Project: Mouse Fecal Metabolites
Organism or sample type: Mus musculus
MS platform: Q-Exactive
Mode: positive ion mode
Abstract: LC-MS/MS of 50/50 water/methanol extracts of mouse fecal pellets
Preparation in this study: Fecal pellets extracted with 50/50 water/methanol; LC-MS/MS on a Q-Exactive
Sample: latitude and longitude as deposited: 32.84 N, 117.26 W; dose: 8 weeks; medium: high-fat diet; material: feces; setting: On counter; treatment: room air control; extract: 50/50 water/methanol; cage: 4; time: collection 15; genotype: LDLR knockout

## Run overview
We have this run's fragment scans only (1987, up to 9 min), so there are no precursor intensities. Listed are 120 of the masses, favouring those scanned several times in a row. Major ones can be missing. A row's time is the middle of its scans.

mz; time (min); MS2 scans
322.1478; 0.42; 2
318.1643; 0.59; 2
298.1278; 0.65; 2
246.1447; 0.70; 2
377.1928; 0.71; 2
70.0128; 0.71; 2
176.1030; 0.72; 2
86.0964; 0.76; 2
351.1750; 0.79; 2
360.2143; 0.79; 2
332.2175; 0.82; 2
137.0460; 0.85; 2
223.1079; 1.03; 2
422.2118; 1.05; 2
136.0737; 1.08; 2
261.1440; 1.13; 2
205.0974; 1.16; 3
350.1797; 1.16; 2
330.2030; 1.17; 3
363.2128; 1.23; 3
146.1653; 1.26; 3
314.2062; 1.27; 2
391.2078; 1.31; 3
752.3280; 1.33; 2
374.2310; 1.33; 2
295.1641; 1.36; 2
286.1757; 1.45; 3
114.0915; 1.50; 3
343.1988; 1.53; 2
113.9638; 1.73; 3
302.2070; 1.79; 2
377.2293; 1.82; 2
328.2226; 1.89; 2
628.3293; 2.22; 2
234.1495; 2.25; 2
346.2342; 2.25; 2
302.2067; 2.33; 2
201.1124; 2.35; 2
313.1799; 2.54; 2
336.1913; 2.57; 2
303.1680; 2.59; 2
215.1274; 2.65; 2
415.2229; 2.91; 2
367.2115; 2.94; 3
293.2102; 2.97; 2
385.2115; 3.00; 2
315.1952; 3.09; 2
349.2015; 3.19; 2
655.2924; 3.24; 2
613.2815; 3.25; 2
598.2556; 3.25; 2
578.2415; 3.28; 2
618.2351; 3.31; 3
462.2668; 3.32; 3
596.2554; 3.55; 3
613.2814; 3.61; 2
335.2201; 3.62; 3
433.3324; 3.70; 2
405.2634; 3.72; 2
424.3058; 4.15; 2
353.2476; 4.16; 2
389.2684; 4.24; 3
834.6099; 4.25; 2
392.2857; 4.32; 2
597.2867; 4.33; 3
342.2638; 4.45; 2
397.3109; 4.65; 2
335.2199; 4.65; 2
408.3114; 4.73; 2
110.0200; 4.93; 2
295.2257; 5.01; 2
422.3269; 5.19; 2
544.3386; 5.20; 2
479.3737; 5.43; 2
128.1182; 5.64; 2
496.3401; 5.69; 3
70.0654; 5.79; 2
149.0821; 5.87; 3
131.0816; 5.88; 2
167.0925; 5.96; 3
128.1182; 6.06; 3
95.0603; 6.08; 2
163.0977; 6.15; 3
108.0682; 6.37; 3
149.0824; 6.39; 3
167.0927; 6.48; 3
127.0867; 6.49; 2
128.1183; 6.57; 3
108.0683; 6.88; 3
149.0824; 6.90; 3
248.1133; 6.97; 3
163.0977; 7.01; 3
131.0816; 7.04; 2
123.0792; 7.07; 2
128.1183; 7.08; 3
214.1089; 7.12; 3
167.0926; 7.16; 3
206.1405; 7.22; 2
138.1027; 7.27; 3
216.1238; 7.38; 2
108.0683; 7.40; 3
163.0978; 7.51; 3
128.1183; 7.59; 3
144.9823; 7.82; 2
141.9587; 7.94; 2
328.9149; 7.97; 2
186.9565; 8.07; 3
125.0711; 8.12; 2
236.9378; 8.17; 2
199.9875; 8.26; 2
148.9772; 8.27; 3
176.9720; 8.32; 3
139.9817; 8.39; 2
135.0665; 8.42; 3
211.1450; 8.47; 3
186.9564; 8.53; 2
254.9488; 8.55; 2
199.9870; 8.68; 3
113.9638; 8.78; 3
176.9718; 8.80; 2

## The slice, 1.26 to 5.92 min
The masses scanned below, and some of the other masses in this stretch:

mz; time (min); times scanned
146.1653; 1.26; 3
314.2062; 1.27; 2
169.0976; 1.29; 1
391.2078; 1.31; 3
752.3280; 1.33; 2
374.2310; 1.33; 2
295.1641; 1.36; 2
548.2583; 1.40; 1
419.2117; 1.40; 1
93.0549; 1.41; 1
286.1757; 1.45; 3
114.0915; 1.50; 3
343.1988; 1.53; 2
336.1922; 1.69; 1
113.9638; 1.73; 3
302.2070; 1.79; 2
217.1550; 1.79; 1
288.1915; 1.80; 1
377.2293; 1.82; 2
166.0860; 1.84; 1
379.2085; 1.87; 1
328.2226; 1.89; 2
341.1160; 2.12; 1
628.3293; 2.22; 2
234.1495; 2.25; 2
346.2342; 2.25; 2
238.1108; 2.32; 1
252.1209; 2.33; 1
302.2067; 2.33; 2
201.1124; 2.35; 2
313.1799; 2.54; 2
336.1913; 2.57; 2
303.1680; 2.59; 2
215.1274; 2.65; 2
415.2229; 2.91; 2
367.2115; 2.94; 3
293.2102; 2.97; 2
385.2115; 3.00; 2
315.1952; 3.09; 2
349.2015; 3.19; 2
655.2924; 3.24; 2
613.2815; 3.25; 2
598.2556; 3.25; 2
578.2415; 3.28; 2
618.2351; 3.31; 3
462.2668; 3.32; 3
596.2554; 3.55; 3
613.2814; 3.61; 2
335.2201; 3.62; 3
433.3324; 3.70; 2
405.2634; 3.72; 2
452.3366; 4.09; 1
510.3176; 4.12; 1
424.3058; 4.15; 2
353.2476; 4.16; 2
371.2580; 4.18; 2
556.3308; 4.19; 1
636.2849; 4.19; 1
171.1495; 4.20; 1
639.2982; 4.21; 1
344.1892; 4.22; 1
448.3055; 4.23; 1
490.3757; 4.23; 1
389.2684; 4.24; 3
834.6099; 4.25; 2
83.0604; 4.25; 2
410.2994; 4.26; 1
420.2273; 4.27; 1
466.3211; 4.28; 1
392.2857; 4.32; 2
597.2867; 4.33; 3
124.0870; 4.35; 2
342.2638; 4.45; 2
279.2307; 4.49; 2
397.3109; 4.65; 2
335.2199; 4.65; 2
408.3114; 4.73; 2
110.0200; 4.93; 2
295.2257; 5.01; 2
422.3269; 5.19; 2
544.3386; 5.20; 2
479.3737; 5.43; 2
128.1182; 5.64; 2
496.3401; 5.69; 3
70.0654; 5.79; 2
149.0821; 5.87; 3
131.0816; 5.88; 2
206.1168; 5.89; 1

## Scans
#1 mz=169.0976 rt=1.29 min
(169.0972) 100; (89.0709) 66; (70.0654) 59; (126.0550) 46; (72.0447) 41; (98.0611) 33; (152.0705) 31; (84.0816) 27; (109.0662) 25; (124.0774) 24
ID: C8H13N2O2+; most likely C8H12N2O2 as [M+H]+. No structure assigned. (p = 0.78).
Peak formulas, by exact mass: 70.0654 = C4H8N+; 72.0447 = C3H6NO+; 84.0816 = C5H10N+; 89.0709 = C3H9N2O+; 98.0611 = C5H8NO+; 126.0550 = C6H8NO2+; 152.0705 = C8H10NO2+; 169.0972 = C8H13N2O2+ precursor

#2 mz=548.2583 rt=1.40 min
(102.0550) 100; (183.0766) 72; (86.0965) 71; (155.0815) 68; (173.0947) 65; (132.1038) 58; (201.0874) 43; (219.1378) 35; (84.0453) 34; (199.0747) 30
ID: C22H38N5O11+; most likely C22H37N5O11 as [M+H]+. No structure assigned. (p = 0.99). Likely class: Polypeptides.
Ranked candidates for C22H37N5O11 [M+H]+: CC(C)CC(NC(=O)C(CO)NC(=O)C(CCC(=O)O)NC(=O)C(C)NC(=O)C(N)CCC(=O)O)C(=O)O (in silico): 0.15; not listed: 0.85
Peak formulas, by exact mass: 84.0453 = C4H6NO+; 86.0965 = C5H12N+; 102.0550 = C4H8NO2+; 155.0815 = C7H11N2O2+; 173.0947 = C10H11N3+•; 183.0766 = C8H11N2O3+; 199.0747 = C13H11O2+; 201.0874 = C8H13N2O4+; 219.1378 = C14H19O2+

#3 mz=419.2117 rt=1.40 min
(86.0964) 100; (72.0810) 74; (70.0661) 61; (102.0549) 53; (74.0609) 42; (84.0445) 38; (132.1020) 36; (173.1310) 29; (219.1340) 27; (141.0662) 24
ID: C17H31N4O8+; most likely C17H30N4O8 as [M+H]+. No structure assigned. (p = 0.91).
Peak formulas, by exact mass: 70.0661 = C4H8N+; 72.0810 = C4H10N+; 74.0609 = C3H8NO+; 84.0445 = C4H6NO+; 86.0964 = C5H12N+; 102.0549 = C4H8NO2+; 132.1020 = C6H14NO2+; 141.0662 = C6H9N2O2+; 219.1340 = C9H19N2O4+

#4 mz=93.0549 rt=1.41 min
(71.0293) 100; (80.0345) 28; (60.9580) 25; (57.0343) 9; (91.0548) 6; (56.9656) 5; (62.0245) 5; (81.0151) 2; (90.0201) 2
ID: Composition C3H9O3+; not identified further. Much of the strong signal is not assigned to this ion.

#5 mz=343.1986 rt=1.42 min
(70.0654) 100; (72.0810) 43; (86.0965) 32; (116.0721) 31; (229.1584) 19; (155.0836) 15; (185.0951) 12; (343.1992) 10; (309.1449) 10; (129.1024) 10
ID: C15H27N4O5+; most likely C15H26N4O5 as [M+H]+. No structure assigned. (p = 0.96). Likely class: Carboxylic acids and derivatives.
Ranked candidates for C15H26N4O5 [M+H]+: Asn-Ile-Pro, CCC(C)C(NC(=O)C(N)CC(N)=O)C(=O)N1CCCC1C(=O)O: 0.11; Asn-Leu-Pro, CC(C)CC(NC(=O)C(N)CC(N)=O)C(=O)N1CCCC1C(=O)O: 0.06; not listed: 0.83
Peak formulas, by exact mass: 70.0654 = C4H8N+; 72.0810 = C4H10N+; 86.0965 = C5H12N+; 129.1024 = C6H13N2O+; 229.1584 = C14H19N3+•; 343.1992 = C15H27N4O5+ precursor

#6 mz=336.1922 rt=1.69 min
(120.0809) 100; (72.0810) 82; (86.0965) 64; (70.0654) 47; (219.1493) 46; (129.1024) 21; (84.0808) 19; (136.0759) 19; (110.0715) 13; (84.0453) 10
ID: C17H26N3O4+; most likely C17H25N3O4 as [M+H]+. No structure assigned. (p = 0.95).
Ranked candidates for C17H25N3O4 [M+H]+: Phe-Val-Ala, CC(NC(=O)C(NC(=O)C(N)Cc1ccccc1)C(C)C)C(=O)O: 0.45; Phe-Ala-Val, CC(NC(=O)C(N)Cc1ccccc1)C(=O)NC(C(=O)O)C(C)C: 0.08; not listed: 0.47
Peak formulas, by exact mass: 70.0654 = C4H8N+; 72.0810 = C4H10N+; 84.0453 = C4H6NO+; 84.0808 = C5H10N+; 86.0965 = C5H12N+; 110.0715 = C5H8N3+; 120.0809 = C8H10N+; 129.1024 = C6H13N2O+; 136.0759 = C8H10NO+; 219.1493 = C13H19N2O+

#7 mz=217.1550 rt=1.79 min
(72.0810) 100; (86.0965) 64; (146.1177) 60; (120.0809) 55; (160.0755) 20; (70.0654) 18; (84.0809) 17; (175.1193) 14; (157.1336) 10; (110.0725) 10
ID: C10H21N2O3+; most likely C10H20N2O3 as [M+H]+. No structure assigned. (p = 0.99). Likely class: Carboxylic acids and derivatives.
Peak formulas, by exact mass: 70.0654 = C4H8N+; 72.0810 = C4H10N+; 84.0809 = C5H10N+; 86.0965 = C5H12N+; 120.0809 = C8H10N+; 146.1177 = C7H16NO2+; 157.1336 = C8H17N2O+

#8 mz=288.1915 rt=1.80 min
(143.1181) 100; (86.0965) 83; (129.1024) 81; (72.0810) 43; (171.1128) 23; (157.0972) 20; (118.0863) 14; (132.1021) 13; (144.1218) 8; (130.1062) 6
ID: C13H26N3O4+; most likely C13H25N3O4 as [M+H]+. No structure assigned. (p = 0.99).
Ranked candidates for C13H25N3O4 [M+H]+: Gly-Ile-Val, CCC(C)C(NC(=O)CN)C(=O)NC(C(=O)O)C(C)C: 0.23; Gly-Leu-Val, CC(C)CC(NC(=O)CN)C(=O)NC(C(=O)O)C(C)C: 0.07; not listed: 0.70
Peak formulas, by exact mass: 72.0810 = C4H10N+; 86.0965 = C5H12N+; 118.0863 = C5H12NO2+; 129.1024 = C6H13N2O+; 132.1021 = C6H14NO2+; 143.1181 = C7H15N2O+; 157.0972 = C7H13N2O2+; 171.1128 = C8H15N2O2+

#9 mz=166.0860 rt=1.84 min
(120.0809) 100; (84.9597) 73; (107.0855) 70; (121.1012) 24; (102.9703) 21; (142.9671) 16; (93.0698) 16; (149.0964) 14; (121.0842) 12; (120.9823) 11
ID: Composition C9H12NO2+; not identified further. May be an in-source fragment. (p = 1.00).
Peak formulas, by exact mass: 93.0698 = C7H9+; 107.0855 = C8H11+; 120.0809 = C8H10N+

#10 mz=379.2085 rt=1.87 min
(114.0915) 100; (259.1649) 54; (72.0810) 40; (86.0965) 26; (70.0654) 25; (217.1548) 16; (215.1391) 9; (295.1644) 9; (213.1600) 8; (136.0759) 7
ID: C16H31N2O8+; most likely C16H30N2O8 as [M+H]+. No structure assigned. (p = 0.96). Likely class: Carboxylic acids and derivatives.
Peak formulas, by exact mass: 70.0654 = C4H8N+; 72.0810 = C4H10N+; 86.0965 = C5H12N+; 114.0915 = C6H12NO+; 136.0759 = C8H10NO+; 213.1600 = C11H21N2O2+; 215.1391 = C10H19N2O3+; 217.1548 = C10H21N2O3+; 259.1649 = C12H23N2O4+; 295.1644 = C15H23N2O4+

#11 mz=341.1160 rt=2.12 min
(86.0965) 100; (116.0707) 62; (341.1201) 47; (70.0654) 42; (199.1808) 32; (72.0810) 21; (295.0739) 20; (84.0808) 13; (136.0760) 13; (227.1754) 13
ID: Formula candidates: C15H21N2O5S+, score 0.10. Precursor loses C2H6O to 295.0739. By mass alone: 116.0707 C5H10NO2+, 86.0965 C5H12N+, 84.0808 C5H10N+, 72.0810 C4H10N+, 70.0654 C4H8N+.

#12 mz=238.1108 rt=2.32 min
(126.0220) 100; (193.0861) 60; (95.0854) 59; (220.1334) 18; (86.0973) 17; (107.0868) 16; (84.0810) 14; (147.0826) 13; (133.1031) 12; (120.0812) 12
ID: By mass alone: 120.0812 C8H10N+, 95.0854 C7H11+, 86.0973 C5H12N+, 84.0810 C5H10N+.

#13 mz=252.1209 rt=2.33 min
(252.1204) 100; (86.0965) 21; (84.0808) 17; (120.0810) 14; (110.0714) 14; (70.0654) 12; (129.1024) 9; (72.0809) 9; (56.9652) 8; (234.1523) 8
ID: C11H19NNaO4+; most likely C11H19NO4 as [M+Na]+. No structure assigned. (p = 0.83). Likely class: Carboxylic acids and derivatives. This ion alone may not settle the call.
Peak formulas, by exact mass: 70.0654 = C4H8N+; 72.0809 = C4H10N+; 84.0808 = C5H10N+; 86.0965 = C5H12N+; 120.0810 = C8H10N+; 252.1204 = C11H19NNaO4+ precursor

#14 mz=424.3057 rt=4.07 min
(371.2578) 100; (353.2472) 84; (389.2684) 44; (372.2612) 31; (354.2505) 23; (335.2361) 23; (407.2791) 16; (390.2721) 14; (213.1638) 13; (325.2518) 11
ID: Likely 3-alpha-7-beta-12-keto, CC(CCC(=O)O)C1CCC2C3C(O)CC4CC(O)CCC4(C)C3CC(=O)C12C or a close isomer (C24H38O5, [M+NH4]+). (p = 0.84). Likely class: Steroids and steroid derivatives.
Ranked candidates for C24H38O5 [M+NH4]+: 3-alpha-7-beta-12-keto, CC(CCC(=O)O)C1CCC2C3C(O)CC4CC(O)CCC4(C)C3CC(=O)C12C: 0.46; CC(CCC(=O)O)C1CCC2C3C(=O)C(O)C4CC(O)CCC4(C)C3CCC12C: 0.05; 3alpha,12beta-Dihydroxy-11-oxo-5beta-cholan-24-oic Acid, CC(CCC(=O)O)C1CCC2C3CCC4CC(O)CCC4(C)C3C(=O)C(O)C12C: 0.04; CC(CCC(=O)O)C1CCC2C3OC(=O)CC4CC(O)CCC4(C)C3CCC12C: 0.03; CC(CCC(=O)O)C1CC(=O)C2C3CCC4CC(O)CCC4(C)C3CC(O)C12C: 0.03; not listed: 0.39
Peak formulas, by exact mass: 213.1638 = C16H21+; 325.2518 = C23H33O+; 335.2361 = C24H31O+; 353.2472 = C24H33O2+; 371.2578 = C24H35O3+; 389.2684 = C24H37O4+; 407.2791 = C24H39O5+

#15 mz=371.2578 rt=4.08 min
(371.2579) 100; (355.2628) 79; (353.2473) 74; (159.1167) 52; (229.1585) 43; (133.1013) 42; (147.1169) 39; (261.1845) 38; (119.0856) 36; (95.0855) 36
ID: Appears at about the same time as scan 14, and the two masses fit one molecule, C24H38O5, as [M+NH4]+ there and [M+H-2H2O]+ here. The ion is then C24H35O3+.
Peak formulas, by exact mass: 95.0855 = C7H11+; 119.0856 = C9H11+; 133.1013 = C10H13+; 147.1169 = C11H15+; 159.1167 = C12H15+; 229.1585 = C16H21O+; 261.1845 = C17H25O2+; 353.2473 = C24H33O2+; 371.2579 = C24H35O3+ precursor

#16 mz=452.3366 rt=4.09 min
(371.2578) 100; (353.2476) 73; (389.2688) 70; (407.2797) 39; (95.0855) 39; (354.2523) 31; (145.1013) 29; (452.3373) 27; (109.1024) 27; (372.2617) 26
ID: C26H46NO5+; most likely C26H42O5 as [M+NH4]+. No structure assigned. (p = 0.87). Likely class: Steroids and steroid derivatives.
Peak formulas, by exact mass: 95.0855 = C7H11+; 145.1013 = C11H13+; 353.2476 = C24H33O2+; 371.2578 = C24H35O3+; 389.2688 = C24H37O4+; 407.2797 = C24H39O5+; 452.3373 = C26H46NO5+ precursor

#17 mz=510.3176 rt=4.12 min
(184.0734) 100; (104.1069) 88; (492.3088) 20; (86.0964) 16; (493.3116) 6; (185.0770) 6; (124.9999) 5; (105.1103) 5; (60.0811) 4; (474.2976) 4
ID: Tentatively the lipid LPC 16:1;O (C24H48NO8P, [M+H]+). (p = 0.95).
Peak formulas, by exact mass: 60.0811 = C3H10N+; 86.0964 = C5H12N+; 104.1069 = C5H14NO+; 124.9999 = C2H6O4P+; 184.0734 = C5H15NO4P+; 492.3088 = C24H47NO7P+

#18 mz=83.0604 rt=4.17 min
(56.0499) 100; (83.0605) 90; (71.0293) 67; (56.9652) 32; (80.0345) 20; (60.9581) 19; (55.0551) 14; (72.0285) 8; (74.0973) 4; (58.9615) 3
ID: Composition C4H7N2+; not identified further. This scan alone may not settle the call.

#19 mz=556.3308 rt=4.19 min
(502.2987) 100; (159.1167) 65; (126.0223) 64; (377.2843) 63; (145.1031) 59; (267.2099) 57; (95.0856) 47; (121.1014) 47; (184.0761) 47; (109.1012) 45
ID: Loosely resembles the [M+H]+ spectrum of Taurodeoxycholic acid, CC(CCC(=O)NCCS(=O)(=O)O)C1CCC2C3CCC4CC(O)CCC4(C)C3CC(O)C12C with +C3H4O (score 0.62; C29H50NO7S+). Precursor loses 3 H2O to 502.2987. By mass alone: 159.1167 C12H15+, 121.1014 C9H13+, 109.1012 C8H13+, 95.0856 C7H11+.

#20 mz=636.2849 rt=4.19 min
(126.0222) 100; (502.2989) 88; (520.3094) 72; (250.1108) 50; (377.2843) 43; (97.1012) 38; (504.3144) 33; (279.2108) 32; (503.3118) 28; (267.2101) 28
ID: Ion formula probably C29H50NO10S2+. (p = 0.87). Likely class: Steroids and steroid derivatives.
Peak formulas, by exact mass: 97.1012 = C7H13+; 126.0222 = C2H8NO3S+; 250.1108 = C10H20NO4S+; 267.2101 = C20H27+; 279.2108 = C21H27+; 377.2843 = C27H37O+

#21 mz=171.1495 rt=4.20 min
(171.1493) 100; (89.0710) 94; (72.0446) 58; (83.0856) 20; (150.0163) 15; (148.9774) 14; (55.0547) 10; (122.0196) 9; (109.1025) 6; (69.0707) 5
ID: [M+H]+ of C9H18N2O; best candidate, uncertain: 3-Cyclohexyl-1,1-dimethylurea, CN(C)C(=O)NC1CCCCC1. (p = 0.62).
Ranked candidates for C9H18N2O [M+H]+: 3-Cyclohexyl-1,1-dimethylurea, CN(C)C(=O)NC1CCCCC1: 0.62; not listed: 0.38
Peak formulas, by exact mass: 55.0547 = C4H7+; 69.0707 = C5H9+; 72.0446 = C3H6NO+; 83.0856 = C6H11+; 89.0710 = C3H9N2O+; 171.1493 = C9H19N2O+ precursor

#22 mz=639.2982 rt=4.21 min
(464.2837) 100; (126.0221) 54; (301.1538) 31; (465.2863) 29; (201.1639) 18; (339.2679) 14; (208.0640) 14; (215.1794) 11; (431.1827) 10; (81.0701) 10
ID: By mass alone: 81.0701 C6H9+.

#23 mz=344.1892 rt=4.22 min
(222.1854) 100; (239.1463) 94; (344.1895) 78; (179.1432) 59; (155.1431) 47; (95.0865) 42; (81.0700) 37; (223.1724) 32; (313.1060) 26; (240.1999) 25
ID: C17H30NO4S+; most likely C17H29NO4S as [M+H]+. No structure assigned. (p = 0.70).
Peak formulas, by exact mass: 81.0700 = C6H9+; 95.0865 = C7H11+; 155.1431 = C10H19O+; 179.1432 = C12H19O+; 222.1854 = C14H24NO+; 239.1463 = C14H23OS+; 344.1895 = C17H30NO4S+ precursor

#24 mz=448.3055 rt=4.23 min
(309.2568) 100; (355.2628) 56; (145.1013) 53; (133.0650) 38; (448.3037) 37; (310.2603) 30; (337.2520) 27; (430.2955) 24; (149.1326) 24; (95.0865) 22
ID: C26H42NO5+; most likely C26H41NO5 as [M+H]+. No structure assigned. (p = 0.79). Likely class: Steroids and steroid derivatives.
Ranked candidates for C26H41NO5 [M+H]+: CC(CCC(=O)NCC(=O)O)C1CCC2C3CCC4CC(O)CCC4(C)C3CC(=O)C12C (in silico): 0.14; not listed: 0.86
Peak formulas, by exact mass: 95.0865 = C7H11+; 133.0650 = C9H9O+; 145.1013 = C11H13+; 149.1326 = C11H17+; 309.2568 = C23H33+; 337.2520 = C24H33O+; 355.2628 = C24H35O2+; 430.2955 = C26H40NO4+; 448.3037 = C26H42NO5+ precursor

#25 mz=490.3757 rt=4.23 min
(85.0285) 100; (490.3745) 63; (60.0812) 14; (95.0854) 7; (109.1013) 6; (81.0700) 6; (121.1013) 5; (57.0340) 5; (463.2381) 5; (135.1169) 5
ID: Formula candidates: C26H52NO7+, score 0.09. By mass alone: 135.1169 C10H15+, 121.1013 C9H13+, 109.1013 C8H13+, 95.0854 C7H11+, 85.0285 C4H5O2+, 81.0700 C6H9+, 60.0812 C3H10N+, 57.0340 C3H5O+.

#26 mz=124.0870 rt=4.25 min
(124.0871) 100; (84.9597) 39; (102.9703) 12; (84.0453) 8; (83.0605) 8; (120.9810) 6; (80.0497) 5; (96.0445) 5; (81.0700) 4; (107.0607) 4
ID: Ion formula probably C6H10N3+. The call may need more than this one scan.

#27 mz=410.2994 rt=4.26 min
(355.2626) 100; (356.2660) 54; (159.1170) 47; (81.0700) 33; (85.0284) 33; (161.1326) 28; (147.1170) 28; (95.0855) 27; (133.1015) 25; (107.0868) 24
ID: Likely Muricholic acid, CC(CCC(=O)O)C1CCC2C3C(O)C(O)C4CC(O)CCC4(C)C3CCC12C or a close isomer (C24H40O5, [M+H]+). (p = 0.84) Likely class: Steroids and steroid derivatives. What was isolated is the M+1 isotope of that ion.

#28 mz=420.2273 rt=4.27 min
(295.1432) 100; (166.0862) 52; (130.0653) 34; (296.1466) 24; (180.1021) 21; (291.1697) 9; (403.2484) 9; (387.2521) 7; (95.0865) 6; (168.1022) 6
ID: C25H30N3O3+; most likely C25H29N3O3 as [M+H]+. No structure assigned. (p = 0.80).
Peak formulas, by exact mass: 95.0865 = C7H11+; 130.0653 = C9H8N+; 166.0862 = C9H12NO2+; 168.1022 = C9H14NO2+; 180.1021 = C10H14NO2+; 291.1697 = C16H23N2O3+; 295.1432 = C18H19N2O2+

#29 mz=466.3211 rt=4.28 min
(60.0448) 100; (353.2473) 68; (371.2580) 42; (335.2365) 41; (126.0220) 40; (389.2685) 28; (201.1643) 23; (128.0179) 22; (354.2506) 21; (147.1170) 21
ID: By mass alone: 147.1170 C11H15+, 60.0448 C2H6NO+.

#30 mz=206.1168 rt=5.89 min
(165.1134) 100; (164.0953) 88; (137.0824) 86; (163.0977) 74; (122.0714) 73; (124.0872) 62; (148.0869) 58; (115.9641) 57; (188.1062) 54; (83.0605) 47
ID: Ion formula probably C12H16NO2+. This ion alone may not settle the call.

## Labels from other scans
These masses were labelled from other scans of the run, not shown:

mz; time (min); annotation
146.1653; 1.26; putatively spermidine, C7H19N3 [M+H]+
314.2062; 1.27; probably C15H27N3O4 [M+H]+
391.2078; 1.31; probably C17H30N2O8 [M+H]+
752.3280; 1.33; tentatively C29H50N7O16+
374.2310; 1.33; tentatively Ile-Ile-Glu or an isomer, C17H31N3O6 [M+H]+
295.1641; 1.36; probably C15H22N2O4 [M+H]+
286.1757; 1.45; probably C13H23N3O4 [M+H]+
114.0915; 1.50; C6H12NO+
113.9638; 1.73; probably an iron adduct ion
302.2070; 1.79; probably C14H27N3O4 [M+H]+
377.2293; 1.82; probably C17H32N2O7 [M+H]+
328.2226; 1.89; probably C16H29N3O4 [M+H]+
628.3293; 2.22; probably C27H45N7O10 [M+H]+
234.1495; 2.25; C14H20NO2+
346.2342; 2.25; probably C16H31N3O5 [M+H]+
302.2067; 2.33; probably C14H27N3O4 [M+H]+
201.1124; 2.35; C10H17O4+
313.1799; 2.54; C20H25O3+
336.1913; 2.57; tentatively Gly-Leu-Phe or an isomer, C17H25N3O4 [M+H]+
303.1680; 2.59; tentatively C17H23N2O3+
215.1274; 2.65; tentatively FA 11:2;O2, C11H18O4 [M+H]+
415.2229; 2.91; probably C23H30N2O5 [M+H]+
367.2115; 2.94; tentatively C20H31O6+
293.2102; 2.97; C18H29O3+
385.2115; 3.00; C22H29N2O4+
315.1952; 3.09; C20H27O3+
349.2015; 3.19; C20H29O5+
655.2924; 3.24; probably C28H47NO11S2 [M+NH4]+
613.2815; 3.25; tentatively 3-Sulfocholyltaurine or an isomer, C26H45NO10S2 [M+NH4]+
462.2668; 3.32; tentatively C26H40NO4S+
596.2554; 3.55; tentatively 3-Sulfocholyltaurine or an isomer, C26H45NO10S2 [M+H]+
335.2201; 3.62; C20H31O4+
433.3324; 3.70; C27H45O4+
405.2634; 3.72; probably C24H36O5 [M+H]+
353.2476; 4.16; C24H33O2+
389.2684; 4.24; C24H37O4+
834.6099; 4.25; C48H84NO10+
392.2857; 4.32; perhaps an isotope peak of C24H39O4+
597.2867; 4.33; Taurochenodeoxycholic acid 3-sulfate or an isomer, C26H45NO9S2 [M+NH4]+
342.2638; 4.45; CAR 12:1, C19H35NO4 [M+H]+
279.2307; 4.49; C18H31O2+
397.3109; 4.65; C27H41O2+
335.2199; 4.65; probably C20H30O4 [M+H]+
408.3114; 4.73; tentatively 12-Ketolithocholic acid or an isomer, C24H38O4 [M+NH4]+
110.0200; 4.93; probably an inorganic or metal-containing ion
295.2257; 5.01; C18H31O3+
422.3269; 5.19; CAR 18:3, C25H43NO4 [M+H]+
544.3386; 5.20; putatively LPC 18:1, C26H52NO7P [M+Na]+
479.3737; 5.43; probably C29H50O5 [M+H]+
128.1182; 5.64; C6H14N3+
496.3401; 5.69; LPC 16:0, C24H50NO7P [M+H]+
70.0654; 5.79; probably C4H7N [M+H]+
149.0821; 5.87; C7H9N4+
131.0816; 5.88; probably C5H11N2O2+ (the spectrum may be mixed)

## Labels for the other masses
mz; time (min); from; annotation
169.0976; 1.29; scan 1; probably C8H12N2O2 [M+H]+
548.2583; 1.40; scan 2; probably C22H37N5O11 [M+H]+
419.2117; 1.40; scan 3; probably C17H30N4O8 [M+H]+
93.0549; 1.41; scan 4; probably C3H9O3+ (the spectrum may be mixed)
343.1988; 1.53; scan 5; probably C15H26N4O5 [M+H]+
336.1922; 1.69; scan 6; probably C17H25N3O4 [M+H]+
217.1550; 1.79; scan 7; probably C10H20N2O3 [M+H]+
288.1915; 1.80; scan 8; probably C13H25N3O4 [M+H]+
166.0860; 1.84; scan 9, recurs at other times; C9H12NO2+ (perhaps background, or a peak's tail)
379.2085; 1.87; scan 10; probably C16H30N2O8 [M+H]+
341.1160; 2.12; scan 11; unassigned
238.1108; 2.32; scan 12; unassigned
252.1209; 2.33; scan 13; probably C11H19NO4 [M+Na]+
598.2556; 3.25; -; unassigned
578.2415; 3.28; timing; probably [M+H-H2O]+ of the molecule that gives 613.2815 (tentatively 3-Sulfocholyltaurine or an isomer)
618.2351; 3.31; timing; probably [M+Na]+ of the molecule that gives 613.2815 (tentatively 3-Sulfocholyltaurine or an isomer)
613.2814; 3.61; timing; probably [M+NH4]+ of the molecule that gives 596.2554 (tentatively 3-Sulfocholyltaurine or an isomer)
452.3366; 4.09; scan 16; probably C26H42O5 [M+NH4]+
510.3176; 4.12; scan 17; tentatively LPC 16:1;O, C24H48NO8P [M+H]+
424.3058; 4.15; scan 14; likely 3-alpha-7-beta-12-keto or an isomer, C24H38O5 [M+NH4]+
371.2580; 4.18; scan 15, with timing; probably [M+H-2H2O]+ of the molecule that gives 424.3058 (likely 3-alpha-7-beta-12-keto or an isomer)
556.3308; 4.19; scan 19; unassigned
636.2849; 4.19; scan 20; tentatively C29H50NO10S2+
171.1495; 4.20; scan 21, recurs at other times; tentatively 3-Cyclohexyl-1,1-dimethylurea, C9H18N2O [M+H]+ (perhaps background, or a peak's tail)
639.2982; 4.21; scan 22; unassigned
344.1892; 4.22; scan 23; probably C17H29NO4S [M+H]+
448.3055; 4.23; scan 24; probably C26H41NO5 [M+H]+
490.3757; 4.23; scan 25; unassigned
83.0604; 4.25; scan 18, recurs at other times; probably C4H7N2+ (perhaps background, or a peak's tail)
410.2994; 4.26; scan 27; perhaps an isotope peak of C24H41O5+
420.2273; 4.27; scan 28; probably C25H29N3O3 [M+H]+
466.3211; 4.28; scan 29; unassigned
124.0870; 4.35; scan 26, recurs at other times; tentatively C6H10N3+ (perhaps background, or a peak's tail)
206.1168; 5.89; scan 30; tentatively C12H16NO2+

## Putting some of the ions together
- At 3.25 min, 3 masses probably come from one molecule, tentatively 3-Sulfocholyltaurine or an isomer (C26H45NO10S2): 613.2815 [M+NH4]+, 618.2351 [M+Na]+ and 578.2415 [M+H-H2O]+.
- At 3.55 min, 2 masses probably come from one molecule, tentatively 3-Sulfocholyltaurine or an isomer (C26H45NO10S2): 596.2554 [M+H]+ and 613.2814 [M+NH4]+.
- At 4.15 min, 2 masses probably come from one molecule, likely 3-alpha-7-beta-12-keto or an isomer (C24H38O5): 424.3058 [M+NH4]+ and 371.2580 [M+H-2H2O]+.